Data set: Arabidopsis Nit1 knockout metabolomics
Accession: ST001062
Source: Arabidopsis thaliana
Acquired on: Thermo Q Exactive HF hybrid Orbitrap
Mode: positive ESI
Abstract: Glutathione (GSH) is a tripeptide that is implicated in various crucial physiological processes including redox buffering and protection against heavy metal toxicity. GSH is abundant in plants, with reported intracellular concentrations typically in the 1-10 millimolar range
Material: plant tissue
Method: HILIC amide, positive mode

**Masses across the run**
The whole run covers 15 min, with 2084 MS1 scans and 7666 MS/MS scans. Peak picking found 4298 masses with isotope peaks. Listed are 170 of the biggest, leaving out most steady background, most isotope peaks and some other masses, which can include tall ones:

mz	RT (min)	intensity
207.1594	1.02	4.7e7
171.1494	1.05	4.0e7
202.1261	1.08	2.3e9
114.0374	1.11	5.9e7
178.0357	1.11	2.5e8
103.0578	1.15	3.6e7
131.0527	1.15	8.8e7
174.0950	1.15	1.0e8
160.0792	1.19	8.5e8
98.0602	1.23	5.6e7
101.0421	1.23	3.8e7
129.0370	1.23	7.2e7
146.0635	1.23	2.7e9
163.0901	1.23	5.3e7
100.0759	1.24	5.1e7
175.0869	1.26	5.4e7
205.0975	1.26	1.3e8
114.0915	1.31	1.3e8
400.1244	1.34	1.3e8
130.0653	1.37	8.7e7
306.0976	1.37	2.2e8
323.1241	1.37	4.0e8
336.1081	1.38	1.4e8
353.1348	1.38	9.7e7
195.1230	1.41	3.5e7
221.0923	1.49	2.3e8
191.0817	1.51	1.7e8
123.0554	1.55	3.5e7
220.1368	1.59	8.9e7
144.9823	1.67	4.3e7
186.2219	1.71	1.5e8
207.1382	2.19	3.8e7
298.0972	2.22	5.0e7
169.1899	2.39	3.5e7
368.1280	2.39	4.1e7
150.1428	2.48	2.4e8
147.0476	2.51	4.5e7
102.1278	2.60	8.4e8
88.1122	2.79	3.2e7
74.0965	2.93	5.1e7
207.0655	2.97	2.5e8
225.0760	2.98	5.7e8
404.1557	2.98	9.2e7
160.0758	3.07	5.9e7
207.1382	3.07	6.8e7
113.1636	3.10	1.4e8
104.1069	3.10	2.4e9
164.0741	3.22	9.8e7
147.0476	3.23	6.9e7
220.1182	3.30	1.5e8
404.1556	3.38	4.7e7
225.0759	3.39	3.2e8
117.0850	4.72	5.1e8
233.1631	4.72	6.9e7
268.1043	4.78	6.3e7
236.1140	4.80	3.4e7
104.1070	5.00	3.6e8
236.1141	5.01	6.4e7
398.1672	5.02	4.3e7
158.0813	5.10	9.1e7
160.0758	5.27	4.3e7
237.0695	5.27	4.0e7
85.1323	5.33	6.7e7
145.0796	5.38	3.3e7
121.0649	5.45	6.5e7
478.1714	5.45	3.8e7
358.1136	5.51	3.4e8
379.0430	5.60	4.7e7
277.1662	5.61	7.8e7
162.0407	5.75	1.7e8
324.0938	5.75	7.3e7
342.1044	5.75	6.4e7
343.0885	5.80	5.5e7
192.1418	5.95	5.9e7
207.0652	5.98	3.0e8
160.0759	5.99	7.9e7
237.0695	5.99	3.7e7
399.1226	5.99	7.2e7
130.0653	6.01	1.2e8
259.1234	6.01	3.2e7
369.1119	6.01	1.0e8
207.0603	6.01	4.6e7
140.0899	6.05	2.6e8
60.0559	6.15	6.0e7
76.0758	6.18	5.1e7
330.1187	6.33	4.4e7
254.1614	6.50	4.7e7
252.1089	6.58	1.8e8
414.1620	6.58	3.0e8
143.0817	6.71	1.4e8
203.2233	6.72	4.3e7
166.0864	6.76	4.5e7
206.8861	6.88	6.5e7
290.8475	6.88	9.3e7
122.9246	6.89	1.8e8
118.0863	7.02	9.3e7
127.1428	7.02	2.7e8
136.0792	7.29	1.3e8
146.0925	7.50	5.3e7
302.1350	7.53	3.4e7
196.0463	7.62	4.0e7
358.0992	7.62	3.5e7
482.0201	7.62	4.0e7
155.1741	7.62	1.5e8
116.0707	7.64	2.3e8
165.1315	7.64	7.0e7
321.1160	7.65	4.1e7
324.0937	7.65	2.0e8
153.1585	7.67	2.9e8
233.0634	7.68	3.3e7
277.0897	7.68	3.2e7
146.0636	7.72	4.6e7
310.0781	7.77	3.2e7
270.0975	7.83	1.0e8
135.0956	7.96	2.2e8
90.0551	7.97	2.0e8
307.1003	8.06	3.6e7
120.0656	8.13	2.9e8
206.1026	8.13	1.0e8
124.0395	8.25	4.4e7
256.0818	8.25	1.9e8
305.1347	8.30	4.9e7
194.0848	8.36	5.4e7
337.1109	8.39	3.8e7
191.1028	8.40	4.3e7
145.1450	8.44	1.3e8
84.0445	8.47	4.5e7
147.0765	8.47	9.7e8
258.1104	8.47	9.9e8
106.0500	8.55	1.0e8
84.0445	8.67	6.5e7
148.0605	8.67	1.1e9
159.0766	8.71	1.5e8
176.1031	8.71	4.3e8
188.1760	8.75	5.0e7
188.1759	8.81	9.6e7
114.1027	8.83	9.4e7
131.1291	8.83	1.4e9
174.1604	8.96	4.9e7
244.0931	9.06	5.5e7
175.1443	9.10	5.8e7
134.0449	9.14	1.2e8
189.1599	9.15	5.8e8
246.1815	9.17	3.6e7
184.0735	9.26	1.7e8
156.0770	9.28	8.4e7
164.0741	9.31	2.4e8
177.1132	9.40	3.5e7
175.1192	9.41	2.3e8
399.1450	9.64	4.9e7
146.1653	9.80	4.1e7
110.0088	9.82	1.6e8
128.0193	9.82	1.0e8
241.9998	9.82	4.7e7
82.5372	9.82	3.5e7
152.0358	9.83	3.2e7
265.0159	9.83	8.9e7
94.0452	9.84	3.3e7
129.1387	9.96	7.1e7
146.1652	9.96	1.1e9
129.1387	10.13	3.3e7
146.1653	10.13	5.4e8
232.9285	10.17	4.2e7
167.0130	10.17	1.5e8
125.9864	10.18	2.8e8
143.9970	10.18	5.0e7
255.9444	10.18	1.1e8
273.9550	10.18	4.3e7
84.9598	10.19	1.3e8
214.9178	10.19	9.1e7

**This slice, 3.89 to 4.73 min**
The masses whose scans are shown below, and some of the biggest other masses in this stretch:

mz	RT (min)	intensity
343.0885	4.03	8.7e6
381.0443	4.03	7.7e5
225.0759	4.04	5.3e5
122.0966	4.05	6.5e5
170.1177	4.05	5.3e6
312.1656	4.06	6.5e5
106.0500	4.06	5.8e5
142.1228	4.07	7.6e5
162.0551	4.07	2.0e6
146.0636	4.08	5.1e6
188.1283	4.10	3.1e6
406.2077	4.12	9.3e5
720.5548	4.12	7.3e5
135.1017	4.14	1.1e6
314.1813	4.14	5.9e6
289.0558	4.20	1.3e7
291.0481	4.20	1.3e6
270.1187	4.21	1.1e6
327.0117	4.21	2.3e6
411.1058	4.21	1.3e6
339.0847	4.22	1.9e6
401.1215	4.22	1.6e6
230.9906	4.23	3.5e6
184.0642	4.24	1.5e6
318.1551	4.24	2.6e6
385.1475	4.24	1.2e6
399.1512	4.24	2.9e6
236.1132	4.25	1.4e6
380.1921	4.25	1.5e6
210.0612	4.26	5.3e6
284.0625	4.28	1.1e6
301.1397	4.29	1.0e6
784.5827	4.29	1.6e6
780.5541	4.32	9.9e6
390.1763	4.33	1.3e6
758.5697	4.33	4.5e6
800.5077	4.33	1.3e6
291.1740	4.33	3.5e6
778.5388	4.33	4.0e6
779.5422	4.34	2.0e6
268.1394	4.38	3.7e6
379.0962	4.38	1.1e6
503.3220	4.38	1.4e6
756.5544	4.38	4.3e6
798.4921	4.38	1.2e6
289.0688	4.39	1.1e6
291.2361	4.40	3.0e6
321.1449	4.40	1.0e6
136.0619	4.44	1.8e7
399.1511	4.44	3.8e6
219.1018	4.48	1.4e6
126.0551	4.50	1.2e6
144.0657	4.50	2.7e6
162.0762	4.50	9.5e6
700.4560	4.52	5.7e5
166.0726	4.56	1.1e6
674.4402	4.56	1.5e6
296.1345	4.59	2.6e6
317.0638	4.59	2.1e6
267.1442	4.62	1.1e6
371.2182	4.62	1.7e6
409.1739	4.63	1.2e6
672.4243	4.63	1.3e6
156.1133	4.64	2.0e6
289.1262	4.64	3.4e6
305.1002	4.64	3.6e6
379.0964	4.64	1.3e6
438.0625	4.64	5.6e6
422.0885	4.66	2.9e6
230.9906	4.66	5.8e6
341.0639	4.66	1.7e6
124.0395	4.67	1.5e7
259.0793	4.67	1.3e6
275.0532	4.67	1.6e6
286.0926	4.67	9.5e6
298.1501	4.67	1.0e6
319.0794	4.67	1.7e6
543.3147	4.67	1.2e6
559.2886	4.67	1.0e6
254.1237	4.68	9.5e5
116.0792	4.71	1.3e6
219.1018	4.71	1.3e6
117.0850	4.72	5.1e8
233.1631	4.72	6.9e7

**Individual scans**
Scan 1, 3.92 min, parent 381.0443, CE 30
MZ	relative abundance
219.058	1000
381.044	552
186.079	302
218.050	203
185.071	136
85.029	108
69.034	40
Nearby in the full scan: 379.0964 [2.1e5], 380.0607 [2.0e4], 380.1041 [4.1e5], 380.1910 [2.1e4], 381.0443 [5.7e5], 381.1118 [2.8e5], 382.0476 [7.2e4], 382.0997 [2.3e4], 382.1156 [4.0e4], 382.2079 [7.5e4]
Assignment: By mass alone: 85.029 C4H5O2+.

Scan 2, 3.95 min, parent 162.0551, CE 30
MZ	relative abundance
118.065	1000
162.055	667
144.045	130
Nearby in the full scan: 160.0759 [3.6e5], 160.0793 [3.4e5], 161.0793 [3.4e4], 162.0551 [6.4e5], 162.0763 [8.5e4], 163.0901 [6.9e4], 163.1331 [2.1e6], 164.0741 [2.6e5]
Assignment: Level 2: Indole-3-carboxylic acid | C9H7NO2 | [M+H]+ | O=C(O)c1c[nH]c2ccccc12. (Organoheterocyclic compounds / Indoles and derivatives)

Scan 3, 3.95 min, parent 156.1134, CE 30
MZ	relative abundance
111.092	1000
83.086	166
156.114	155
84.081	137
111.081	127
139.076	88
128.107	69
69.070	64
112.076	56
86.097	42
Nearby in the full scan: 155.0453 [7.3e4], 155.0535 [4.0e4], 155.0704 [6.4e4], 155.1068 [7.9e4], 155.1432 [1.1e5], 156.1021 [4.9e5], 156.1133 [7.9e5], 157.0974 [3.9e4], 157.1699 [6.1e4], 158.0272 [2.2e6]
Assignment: Likely formula C7H13N3O ([M+H]+, ion C7H14N3O+). Class: Carboxylic acids and derivatives.

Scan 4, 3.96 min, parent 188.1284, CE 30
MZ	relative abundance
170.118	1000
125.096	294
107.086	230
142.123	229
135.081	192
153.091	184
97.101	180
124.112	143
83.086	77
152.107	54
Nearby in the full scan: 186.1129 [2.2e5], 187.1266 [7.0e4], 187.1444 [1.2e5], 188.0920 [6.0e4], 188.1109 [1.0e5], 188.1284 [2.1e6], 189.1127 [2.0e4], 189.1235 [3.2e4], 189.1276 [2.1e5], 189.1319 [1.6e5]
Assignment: Likely formula C9H17NO3 ([M+H]+, ion C9H18NO3+). Class: Fatty Acyls.
Structure candidates for C9H17NO3 [M+H]+, most likely first: 9-amino-9-oxononanoic acid, NC(=O)CCCCCCCC(=O)O 35%; 8-amino-7-oxononanoic acid, CC(N)C(=O)CCCCCC(=O)O 7%; 8-amino-2-methyl-8-oxooctanoic acid, CC(CCCCCC(N)=O)C(=O)O 5%; something else 53%

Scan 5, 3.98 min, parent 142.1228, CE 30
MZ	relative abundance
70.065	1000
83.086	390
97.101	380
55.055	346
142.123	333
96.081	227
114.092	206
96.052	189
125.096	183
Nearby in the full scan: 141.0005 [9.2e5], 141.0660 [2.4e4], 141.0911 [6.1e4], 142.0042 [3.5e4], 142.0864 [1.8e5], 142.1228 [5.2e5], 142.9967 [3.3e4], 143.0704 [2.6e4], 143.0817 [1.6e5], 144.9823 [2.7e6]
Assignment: The ion is C8H16NO+.

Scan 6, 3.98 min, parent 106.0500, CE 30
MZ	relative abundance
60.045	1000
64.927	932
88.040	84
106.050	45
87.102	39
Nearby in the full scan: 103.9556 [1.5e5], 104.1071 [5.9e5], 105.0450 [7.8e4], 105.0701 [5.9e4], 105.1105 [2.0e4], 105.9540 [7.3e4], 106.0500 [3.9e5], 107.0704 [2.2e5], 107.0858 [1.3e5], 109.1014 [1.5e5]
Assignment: Likely formula C3H7NO3 ([M+H]+, ion C3H8NO3+). Class: Carboxylic acids and derivatives.
Structure candidates for C3H7NO3 [M+H]+, most likely first: SERINE, NC(CO)C(=O)O 40%; something else 60%

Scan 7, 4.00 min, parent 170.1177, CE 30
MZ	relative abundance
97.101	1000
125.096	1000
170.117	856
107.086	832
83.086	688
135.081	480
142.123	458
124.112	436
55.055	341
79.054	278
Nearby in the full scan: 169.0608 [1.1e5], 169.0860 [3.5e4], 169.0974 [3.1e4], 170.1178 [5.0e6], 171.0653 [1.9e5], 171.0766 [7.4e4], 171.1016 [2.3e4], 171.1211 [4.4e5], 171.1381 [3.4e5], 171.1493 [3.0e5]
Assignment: The ion is C9H16NO2+.

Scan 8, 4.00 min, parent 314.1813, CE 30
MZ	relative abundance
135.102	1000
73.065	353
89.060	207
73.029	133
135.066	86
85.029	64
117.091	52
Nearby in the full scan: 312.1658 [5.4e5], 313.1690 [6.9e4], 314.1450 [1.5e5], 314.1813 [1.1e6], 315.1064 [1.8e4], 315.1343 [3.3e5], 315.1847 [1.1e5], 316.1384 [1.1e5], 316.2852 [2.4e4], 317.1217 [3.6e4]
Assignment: The ion is C12H28NO8+. Class: Organooxygen compounds.

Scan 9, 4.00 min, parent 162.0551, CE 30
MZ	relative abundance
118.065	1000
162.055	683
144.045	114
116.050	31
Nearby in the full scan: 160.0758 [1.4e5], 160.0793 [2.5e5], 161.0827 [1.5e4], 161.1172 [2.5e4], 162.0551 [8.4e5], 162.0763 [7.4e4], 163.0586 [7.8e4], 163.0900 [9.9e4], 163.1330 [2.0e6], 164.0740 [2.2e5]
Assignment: Indole-3-carboxylic acid, C9H7NO2, [M+H]+, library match (level 2). SMILES O=C(O)c1c[nH]c2ccccc12. Class: Organoheterocyclic compounds / Indoles and derivatives.

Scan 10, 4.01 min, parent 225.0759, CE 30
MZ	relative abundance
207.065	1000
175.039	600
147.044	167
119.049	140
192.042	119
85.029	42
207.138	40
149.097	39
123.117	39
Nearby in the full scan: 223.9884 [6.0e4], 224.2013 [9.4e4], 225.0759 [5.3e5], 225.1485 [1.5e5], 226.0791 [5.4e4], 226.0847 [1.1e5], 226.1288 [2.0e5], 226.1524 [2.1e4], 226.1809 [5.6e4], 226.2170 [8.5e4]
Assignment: [M+H]+ of Sinapic acid (C11H12O5); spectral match. C(=O)(O)C=Cc1cc(OC)c(O)c(OC)c1. (Phenylpropanoids and polyketides / Cinnamic acids and derivatives)

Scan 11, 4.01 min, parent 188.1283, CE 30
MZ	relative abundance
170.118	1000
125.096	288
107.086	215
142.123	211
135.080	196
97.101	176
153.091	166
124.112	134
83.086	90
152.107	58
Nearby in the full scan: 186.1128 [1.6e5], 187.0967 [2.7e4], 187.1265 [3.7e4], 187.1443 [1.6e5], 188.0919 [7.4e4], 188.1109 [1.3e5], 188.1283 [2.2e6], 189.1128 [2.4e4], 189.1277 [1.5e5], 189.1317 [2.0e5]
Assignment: Likely formula C9H17NO3 ([M+H]+, ion C9H18NO3+). Class: Fatty Acyls.
Structure candidates for C9H17NO3 [M+H]+, most likely first: 9-amino-9-oxononanoic acid, NC(=O)CCCCCCCC(=O)O 35%; 8-amino-7-oxononanoic acid, CC(N)C(=O)CCCCCC(=O)O 7%; 8-amino-2-methyl-8-oxooctanoic acid, CC(CCCCCC(N)=O)C(=O)O 5%; something else 53%

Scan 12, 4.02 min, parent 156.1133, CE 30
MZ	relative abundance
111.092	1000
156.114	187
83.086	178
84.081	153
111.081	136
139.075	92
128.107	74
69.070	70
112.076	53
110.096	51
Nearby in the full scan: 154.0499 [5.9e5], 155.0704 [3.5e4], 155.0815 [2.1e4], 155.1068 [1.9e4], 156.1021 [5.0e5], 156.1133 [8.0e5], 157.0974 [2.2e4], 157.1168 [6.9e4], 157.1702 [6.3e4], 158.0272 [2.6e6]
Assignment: Likely formula C7H13N3O ([M+H]+, ion C7H14N3O+). Class: Carboxylic acids and derivatives.

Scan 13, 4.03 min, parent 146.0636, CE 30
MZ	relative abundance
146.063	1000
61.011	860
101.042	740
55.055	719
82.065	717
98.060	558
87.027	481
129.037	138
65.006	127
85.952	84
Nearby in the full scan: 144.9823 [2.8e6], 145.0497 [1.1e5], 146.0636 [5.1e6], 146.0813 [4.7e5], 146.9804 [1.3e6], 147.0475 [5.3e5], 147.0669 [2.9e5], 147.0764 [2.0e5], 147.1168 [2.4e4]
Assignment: The ion is C6H12NOS+. Class: Sulfoxides.

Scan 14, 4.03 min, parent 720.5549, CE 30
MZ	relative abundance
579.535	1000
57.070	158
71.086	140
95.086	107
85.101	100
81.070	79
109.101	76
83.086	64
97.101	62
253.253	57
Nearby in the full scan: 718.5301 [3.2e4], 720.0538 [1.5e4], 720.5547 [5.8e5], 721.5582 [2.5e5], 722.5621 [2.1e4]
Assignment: phosphatidylethanolamine; PE 34:0; C39H78NO8P; [M+H]+.

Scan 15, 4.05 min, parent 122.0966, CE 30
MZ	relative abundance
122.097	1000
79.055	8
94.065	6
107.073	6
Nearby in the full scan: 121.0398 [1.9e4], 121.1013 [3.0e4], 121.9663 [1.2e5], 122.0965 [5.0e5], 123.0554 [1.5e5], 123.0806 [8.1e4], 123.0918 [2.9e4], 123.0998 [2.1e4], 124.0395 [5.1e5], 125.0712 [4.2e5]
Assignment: Likely formula C8H11N ([M+H]+, ion C8H12N+).
Structure candidates for C8H11N [M+H]+, most likely first: 5-Ethyl-2-methylpyridine, CCc1ccc(C)nc1 37%; 4-ethylaniline, CCc1ccc(N)cc1 9%; 2-Ethyl-5-methylpyridine, CCc1ccc(C)cn1 5%; something else 49%

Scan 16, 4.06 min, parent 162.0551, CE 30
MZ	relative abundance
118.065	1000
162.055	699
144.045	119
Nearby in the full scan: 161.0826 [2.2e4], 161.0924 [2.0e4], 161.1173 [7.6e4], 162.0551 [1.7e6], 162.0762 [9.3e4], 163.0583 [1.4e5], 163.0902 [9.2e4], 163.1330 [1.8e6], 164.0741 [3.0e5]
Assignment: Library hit: Indole-3-carboxylic acid; C9H7NO2; [M+H]+; O=C(O)c1c[nH]c2ccccc12. Isomers are not excluded. Compound class: Organoheterocyclic compounds / Indoles and derivatives.

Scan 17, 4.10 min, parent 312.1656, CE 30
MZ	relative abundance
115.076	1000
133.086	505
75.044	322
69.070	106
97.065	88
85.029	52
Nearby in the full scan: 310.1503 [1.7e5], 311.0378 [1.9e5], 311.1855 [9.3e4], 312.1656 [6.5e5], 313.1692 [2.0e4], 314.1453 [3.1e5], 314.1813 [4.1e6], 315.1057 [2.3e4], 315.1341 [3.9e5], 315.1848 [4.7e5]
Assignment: The ion is C12H26NO8+.

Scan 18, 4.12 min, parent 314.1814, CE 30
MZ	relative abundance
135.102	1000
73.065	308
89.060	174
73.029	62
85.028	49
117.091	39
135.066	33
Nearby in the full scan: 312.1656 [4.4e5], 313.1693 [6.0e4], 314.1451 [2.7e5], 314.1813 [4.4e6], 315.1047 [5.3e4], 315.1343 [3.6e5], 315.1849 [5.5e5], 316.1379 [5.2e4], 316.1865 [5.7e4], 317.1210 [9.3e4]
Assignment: Likely formula C12H24O8 ([M+NH4]+, ion C12H28NO8+). Class: Organooxygen compounds.
Structure candidates for C12H24O8 [M+NH4]+, most likely first: CCOCCOCCOC1OC(CO)C(O)C(O)C1O (in silico) 18%; something else 82%

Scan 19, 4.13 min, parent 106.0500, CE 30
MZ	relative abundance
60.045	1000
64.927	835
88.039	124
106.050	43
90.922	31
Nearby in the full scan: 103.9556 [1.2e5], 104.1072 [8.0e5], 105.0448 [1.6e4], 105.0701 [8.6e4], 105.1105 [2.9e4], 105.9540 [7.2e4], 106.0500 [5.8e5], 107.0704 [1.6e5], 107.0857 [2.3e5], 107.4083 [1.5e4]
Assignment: Likely formula C3H7NO3 ([M+H]+, ion C3H8NO3+). Class: Carboxylic acids and derivatives.
Structure candidates for C3H7NO3 [M+H]+, most likely first: SERINE, NC(CO)C(=O)O 40%; something else 60%

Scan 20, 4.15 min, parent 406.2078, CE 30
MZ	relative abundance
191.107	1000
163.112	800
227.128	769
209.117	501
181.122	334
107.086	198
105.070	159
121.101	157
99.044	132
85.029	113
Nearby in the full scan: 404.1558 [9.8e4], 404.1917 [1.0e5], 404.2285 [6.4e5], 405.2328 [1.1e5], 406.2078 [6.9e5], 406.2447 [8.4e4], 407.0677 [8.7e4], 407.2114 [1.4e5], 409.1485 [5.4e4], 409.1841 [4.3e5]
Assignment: Likely formula C18H28O9 ([M+NH4]+, ion C18H32NO9+).
Structure candidates for C18H28O9 [M+NH4]+, most likely first: 12:4+3O fatty acyl hexoside, O=C(O)CC1CCC(=O)C1CC=CCCOC1OC(CO)C(O)C(O)C1O 6%; CC=CC(CC1C(=O)CCC1CC(=O)O)OC1OC(CO)C(O)C(O)C1O 5%; something else 89%

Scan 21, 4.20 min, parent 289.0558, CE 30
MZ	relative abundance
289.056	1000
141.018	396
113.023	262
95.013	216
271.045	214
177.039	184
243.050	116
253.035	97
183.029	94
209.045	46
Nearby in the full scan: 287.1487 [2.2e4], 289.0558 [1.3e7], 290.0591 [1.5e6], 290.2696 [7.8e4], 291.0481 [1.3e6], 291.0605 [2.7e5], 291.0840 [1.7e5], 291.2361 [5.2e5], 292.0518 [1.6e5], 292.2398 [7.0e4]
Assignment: Likely formula C11H12O9 ([M+H]+, ion C11H13O9+).

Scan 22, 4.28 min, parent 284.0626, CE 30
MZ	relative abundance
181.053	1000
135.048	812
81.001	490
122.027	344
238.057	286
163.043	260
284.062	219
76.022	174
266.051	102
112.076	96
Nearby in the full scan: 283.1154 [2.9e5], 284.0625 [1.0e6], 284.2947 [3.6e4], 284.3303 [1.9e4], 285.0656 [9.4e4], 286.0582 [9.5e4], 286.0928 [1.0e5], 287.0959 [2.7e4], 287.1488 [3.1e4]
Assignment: Likely formula C9H17NO5S2 ([M+H]+, ion C9H18NO5S2+). Class: Carboxylic acids and derivatives.
Structure candidates for C9H17NO5S2 [M+H]+, most likely first: CS(=O)(=O)CCCCC(=O)NC(CS)C(=O)O (in silico) 15%; something else 85%

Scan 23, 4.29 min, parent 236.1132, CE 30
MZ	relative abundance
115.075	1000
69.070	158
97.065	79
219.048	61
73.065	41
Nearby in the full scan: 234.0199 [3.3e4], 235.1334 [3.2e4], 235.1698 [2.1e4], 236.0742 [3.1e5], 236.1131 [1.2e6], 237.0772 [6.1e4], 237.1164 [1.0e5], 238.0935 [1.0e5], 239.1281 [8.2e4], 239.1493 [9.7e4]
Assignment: Likely formula C9H14O6 ([M+NH4]+, ion C9H18NO6+).

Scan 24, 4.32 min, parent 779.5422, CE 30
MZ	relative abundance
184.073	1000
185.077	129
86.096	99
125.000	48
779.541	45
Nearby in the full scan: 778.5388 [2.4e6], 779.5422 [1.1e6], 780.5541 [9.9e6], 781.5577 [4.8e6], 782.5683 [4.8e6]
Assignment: [M+H]+ of PC 36:6, C44H76NO8P. The selected precursor is its M+1 isotope peak.

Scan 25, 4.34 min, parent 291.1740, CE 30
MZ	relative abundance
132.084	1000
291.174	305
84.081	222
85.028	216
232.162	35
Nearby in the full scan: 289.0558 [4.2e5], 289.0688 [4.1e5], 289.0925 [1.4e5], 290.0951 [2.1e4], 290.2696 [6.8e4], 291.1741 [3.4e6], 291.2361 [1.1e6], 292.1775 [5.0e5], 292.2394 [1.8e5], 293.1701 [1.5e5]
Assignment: Likely formula C13H26N2O3S ([M+H]+, ion C13H27N2O3S+). Class: Carboxylic acids and derivatives.

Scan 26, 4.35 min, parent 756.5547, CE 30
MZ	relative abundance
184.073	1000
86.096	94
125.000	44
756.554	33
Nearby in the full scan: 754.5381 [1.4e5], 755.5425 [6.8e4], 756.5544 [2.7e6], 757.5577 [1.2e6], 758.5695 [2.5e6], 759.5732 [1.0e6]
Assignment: phosphatidylcholine; PC 34:3; C42H78NO8P; [M+H]+.

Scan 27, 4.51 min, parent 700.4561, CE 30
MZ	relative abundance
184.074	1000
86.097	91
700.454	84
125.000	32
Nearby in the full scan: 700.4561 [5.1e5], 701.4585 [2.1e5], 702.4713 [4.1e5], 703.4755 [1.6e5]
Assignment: By mass alone: 86.097 C5H12N+. Tentative formulas, best first: C42H63NNaO6+ 0.13.

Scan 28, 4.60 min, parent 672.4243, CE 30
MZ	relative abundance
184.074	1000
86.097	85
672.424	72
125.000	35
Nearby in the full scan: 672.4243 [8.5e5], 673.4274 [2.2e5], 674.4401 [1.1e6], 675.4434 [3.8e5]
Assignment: The ion is C35H63NO9P+. Class: Glycerophospholipids.

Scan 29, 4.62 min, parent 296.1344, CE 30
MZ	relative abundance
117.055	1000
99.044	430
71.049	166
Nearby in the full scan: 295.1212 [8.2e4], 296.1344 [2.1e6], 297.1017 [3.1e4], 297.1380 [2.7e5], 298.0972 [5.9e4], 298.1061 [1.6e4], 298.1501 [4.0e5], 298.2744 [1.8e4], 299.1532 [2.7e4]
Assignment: The ion is C11H22NO8+.

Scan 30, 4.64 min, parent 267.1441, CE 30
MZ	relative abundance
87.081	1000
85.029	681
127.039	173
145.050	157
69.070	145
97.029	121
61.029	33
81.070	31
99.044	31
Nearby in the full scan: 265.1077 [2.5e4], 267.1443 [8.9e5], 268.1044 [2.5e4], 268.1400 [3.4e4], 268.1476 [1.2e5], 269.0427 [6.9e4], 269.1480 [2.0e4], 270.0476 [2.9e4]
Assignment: Likely formula C11H22O7 ([M+H]+, ion C11H23O7+). Class: Fatty Acyls.
Structure candidates for C11H22O7 [M+H]+, most likely first: 2-(hydroxymethyl)-6-(4-hydroxypentoxy)oxane-3,4,5-triol, CC(O)CCCOC1OC(CO)C(O)C(O)C1O 15%; CC(CCO)COC1OC(CO)C(O)C(O)C1O (in silico) 3%; something else 82%

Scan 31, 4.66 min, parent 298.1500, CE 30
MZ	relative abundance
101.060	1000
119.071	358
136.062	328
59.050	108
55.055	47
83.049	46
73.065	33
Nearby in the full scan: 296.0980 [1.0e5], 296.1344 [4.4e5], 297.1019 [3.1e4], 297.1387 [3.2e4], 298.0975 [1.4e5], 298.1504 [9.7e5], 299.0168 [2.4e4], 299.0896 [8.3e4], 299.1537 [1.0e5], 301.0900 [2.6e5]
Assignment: Likely formula C11H20O8 ([M+NH4]+, ion C11H24NO8+).

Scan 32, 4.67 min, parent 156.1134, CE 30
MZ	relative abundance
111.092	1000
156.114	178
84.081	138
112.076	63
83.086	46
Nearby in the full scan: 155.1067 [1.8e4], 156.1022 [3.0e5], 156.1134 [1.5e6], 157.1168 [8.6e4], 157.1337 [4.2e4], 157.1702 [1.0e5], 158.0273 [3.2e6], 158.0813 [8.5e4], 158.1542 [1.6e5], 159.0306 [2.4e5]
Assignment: Likely formula C7H13N3O ([M+H]+, ion C7H14N3O+). Class: Carboxylic acids and derivatives.

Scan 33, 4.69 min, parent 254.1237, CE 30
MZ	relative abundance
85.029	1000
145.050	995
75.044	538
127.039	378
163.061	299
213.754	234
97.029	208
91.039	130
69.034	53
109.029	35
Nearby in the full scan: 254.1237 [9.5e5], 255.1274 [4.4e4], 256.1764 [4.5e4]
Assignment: Likely formula C9H16O7 ([M+NH4]+, ion C9H20NO7+).
Structure candidates for C9H16O7 [M+NH4]+, most likely first: CC(=O)COC1OC(CO)C(O)C(O)C1O 14%; 2-(hydroxymethyl)-6-(oxiran-2-ylmethoxy)oxane-3,4,5-triol, OCC1OC(OCC2CO2)C(O)C(O)C1O 8%; COC1COC2C(O1)OC(CO)C(O)C2O 3%; something else 75%

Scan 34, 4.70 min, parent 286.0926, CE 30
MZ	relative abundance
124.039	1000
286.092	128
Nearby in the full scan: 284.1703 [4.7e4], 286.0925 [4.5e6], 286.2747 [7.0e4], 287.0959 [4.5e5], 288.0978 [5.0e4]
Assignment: The ion is C12H16NO7+.
Structure candidates, most likely first: N-Glucosylnicotinate, O=C(O)c1ccc[n+](C2OC(CO)C(O)C(O)C2O)c1 as [M]+ 15%; O=CC(O)C(O)C(O)C(O)COC(=O)c1ccncc1 as [M+H]+ 7%; Buchananine, O=C(OCC1OC(O)C(O)C(O)C1O)c1cccnc1 as [M+H]+ 4%; something else 74%

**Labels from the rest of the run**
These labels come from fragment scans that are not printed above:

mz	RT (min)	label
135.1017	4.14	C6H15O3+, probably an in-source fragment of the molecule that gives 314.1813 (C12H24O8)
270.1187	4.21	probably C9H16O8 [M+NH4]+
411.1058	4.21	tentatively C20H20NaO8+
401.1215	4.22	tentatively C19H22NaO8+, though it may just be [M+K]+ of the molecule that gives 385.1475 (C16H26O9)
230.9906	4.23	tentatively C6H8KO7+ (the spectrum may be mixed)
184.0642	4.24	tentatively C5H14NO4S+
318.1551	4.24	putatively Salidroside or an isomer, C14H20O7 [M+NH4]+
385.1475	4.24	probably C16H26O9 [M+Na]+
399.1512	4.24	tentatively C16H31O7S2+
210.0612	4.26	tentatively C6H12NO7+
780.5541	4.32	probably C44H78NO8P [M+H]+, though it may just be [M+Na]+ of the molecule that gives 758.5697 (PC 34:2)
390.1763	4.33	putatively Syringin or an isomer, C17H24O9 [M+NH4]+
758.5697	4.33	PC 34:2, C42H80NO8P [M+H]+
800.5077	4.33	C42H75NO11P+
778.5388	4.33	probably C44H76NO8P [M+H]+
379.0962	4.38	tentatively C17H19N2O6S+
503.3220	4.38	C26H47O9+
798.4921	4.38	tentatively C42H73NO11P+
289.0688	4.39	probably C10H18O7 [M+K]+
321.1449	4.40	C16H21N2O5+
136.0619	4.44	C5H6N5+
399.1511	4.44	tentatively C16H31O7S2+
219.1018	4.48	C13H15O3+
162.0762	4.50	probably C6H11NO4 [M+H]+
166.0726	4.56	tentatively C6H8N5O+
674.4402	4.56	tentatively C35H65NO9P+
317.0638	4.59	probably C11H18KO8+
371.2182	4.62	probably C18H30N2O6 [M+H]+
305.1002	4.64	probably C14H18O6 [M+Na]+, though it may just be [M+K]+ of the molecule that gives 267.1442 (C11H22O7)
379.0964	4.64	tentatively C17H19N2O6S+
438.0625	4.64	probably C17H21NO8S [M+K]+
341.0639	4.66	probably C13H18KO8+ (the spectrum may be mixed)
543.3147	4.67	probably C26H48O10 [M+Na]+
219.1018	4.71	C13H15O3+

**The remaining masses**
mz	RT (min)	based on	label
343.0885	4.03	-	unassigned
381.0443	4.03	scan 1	unassigned
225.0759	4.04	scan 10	putatively Sinapic acid, C11H12O5 [M+H]+
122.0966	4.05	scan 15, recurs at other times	probably C8H11N [M+H]+ (perhaps background, or a peak's tail)
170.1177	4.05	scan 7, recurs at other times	C9H16NO2+ (perhaps background, or a peak's tail)
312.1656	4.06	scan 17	C12H26NO8+
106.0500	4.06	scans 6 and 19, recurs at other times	probably C3H7NO3 [M+H]+ (perhaps background, or a peak's tail)
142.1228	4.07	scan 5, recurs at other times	C8H16NO+ (perhaps background, or a peak's tail)
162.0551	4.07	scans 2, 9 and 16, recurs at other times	putatively Indole-3-carboxylic acid, C9H7NO2 [M+H]+ (perhaps background, or a peak's tail)
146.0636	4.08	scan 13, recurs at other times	C6H12NOS+ (perhaps background, or a peak's tail)
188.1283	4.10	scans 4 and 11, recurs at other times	probably C9H17NO3 [M+H]+ (perhaps background, or a peak's tail)
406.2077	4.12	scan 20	probably C18H28O9 [M+NH4]+
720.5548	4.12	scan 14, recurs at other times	PE 34:0, C39H78NO8P [M+H]+ (perhaps background, or a peak's tail)
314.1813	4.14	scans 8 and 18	probably C12H24O8 [M+NH4]+
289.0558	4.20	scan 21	probably C11H12O9 [M+H]+
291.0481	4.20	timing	probably [M+K]+ of the molecule that gives 270.1187 (C9H16O8)
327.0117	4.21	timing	probably [M+K]+ of the molecule that gives 289.0558 (C11H12O9)
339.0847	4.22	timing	probably [M+K]+ of the molecule that gives 318.1551 (putatively Salidroside or an isomer)
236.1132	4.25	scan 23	probably C9H14O6 [M+NH4]+
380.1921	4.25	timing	probably [M+NH4]+ of the molecule that gives 385.1475 (C16H26O9)
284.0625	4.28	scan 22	probably C9H17NO5S2 [M+H]+
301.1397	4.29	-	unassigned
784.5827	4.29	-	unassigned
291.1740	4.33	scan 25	probably C13H26N2O3S [M+H]+
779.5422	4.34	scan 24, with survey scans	probably an isotope peak of 778.5388
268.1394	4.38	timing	probably [M+NH4]+ of the molecule that gives 289.0688 (C10H18O7)
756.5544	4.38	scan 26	PC 34:3, C42H78NO8P [M+H]+
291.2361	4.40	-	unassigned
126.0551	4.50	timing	probably [M+H-2H2O]+ of the molecule that gives 162.0762 (C6H11NO4)
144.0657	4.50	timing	probably [M+H-H2O]+ of the molecule that gives 162.0762 (C6H11NO4)
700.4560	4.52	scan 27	unassigned
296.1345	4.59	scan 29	C11H22NO8+
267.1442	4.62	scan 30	probably C11H22O7 [M+H]+
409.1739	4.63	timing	probably [M+K]+ of the molecule that gives 371.2182 (C18H30N2O6)
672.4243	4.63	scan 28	C35H63NO9P+
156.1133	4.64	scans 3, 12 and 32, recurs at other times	probably C7H13N3O [M+H]+ (perhaps background, or a peak's tail)
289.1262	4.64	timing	probably [M+Na]+ of the molecule that gives 267.1442 (C11H22O7)
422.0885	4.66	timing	probably [M+Na]+ of the molecule that gives 438.0625 (C17H21NO8S)
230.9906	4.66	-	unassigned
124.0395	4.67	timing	probably an in-source fragment of the molecule that gives 286.0926 (C12H16NO7+)
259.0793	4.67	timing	probably [M+Na]+ of the molecule that gives 254.1237 (C9H16O7)
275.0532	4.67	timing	probably [M+K]+ of the molecule that gives 254.1237 (C9H16O7)
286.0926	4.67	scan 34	C12H16NO7+
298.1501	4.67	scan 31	probably C11H20O8 [M+NH4]+
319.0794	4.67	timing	probably [M+K]+ of the molecule that gives 298.1501 (C11H20O8)
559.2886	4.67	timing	probably [M+K]+ of the molecule that gives 543.3147 (C26H48O10)
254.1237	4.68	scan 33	probably C9H16O7 [M+NH4]+
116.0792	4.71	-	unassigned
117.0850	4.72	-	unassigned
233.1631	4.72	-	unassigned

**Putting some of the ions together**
- At 4.14 min, 2 masses probably come from one molecule, C12H24O8: 314.1813 [M+NH4]+ and 135.1017 fragment.
- At 4.20 min, 2 masses probably come from one molecule, C11H12O9: 289.0558 [M+H]+ and 327.0117 [M+K]+.
- At 4.21 min, 2 masses probably come from one molecule, C9H16O8: 270.1187 [M+NH4]+ and 291.0481 [M+K]+.
- At 4.24 min, 2 masses probably come from one molecule, putatively Salidroside or an isomer (C14H20O7): 318.1551 [M+NH4]+ and 339.0847 [M+K]+.
- At 4.24 min, 2 masses probably come from one molecule, C16H26O9: 385.1475 [M+Na]+ and 380.1921 [M+NH4]+.
- At 4.39 min, 2 masses probably come from one molecule, C10H18O7: 289.0688 [M+K]+ and 268.1394 [M+NH4]+.
- At 4.50 min, 3 masses probably come from one molecule, C6H11NO4: 162.0762 [M+H]+, 144.0657 [M+H-H2O]+ and 126.0551 [M+H-2H2O]+.
- At 4.62 min, 2 masses probably come from one molecule, C11H22O7: 267.1442 [M+H]+ and 289.1262 [M+Na]+.
- At 4.62 min, 2 masses probably come from one molecule, C18H30N2O6: 371.2182 [M+H]+ and 409.1739 [M+K]+.
- At 4.64 min, 2 masses probably come from one molecule, C17H21NO8S: 438.0625 [M+K]+ and 422.0885 [M+Na]+.
- At 4.67 min, 2 masses probably come from one molecule, C11H20O8: 298.1501 [M+NH4]+ and 319.0794 [M+K]+.
- At 4.67 min, 2 masses probably come from one molecule, C26H48O10: 543.3147 [M+Na]+ and 559.2886 [M+K]+.
- At 4.68 min, 3 masses probably come from one molecule, C9H16O7: 254.1237 [M+NH4]+, 259.0793 [M+Na]+ and 275.0532 [M+K]+.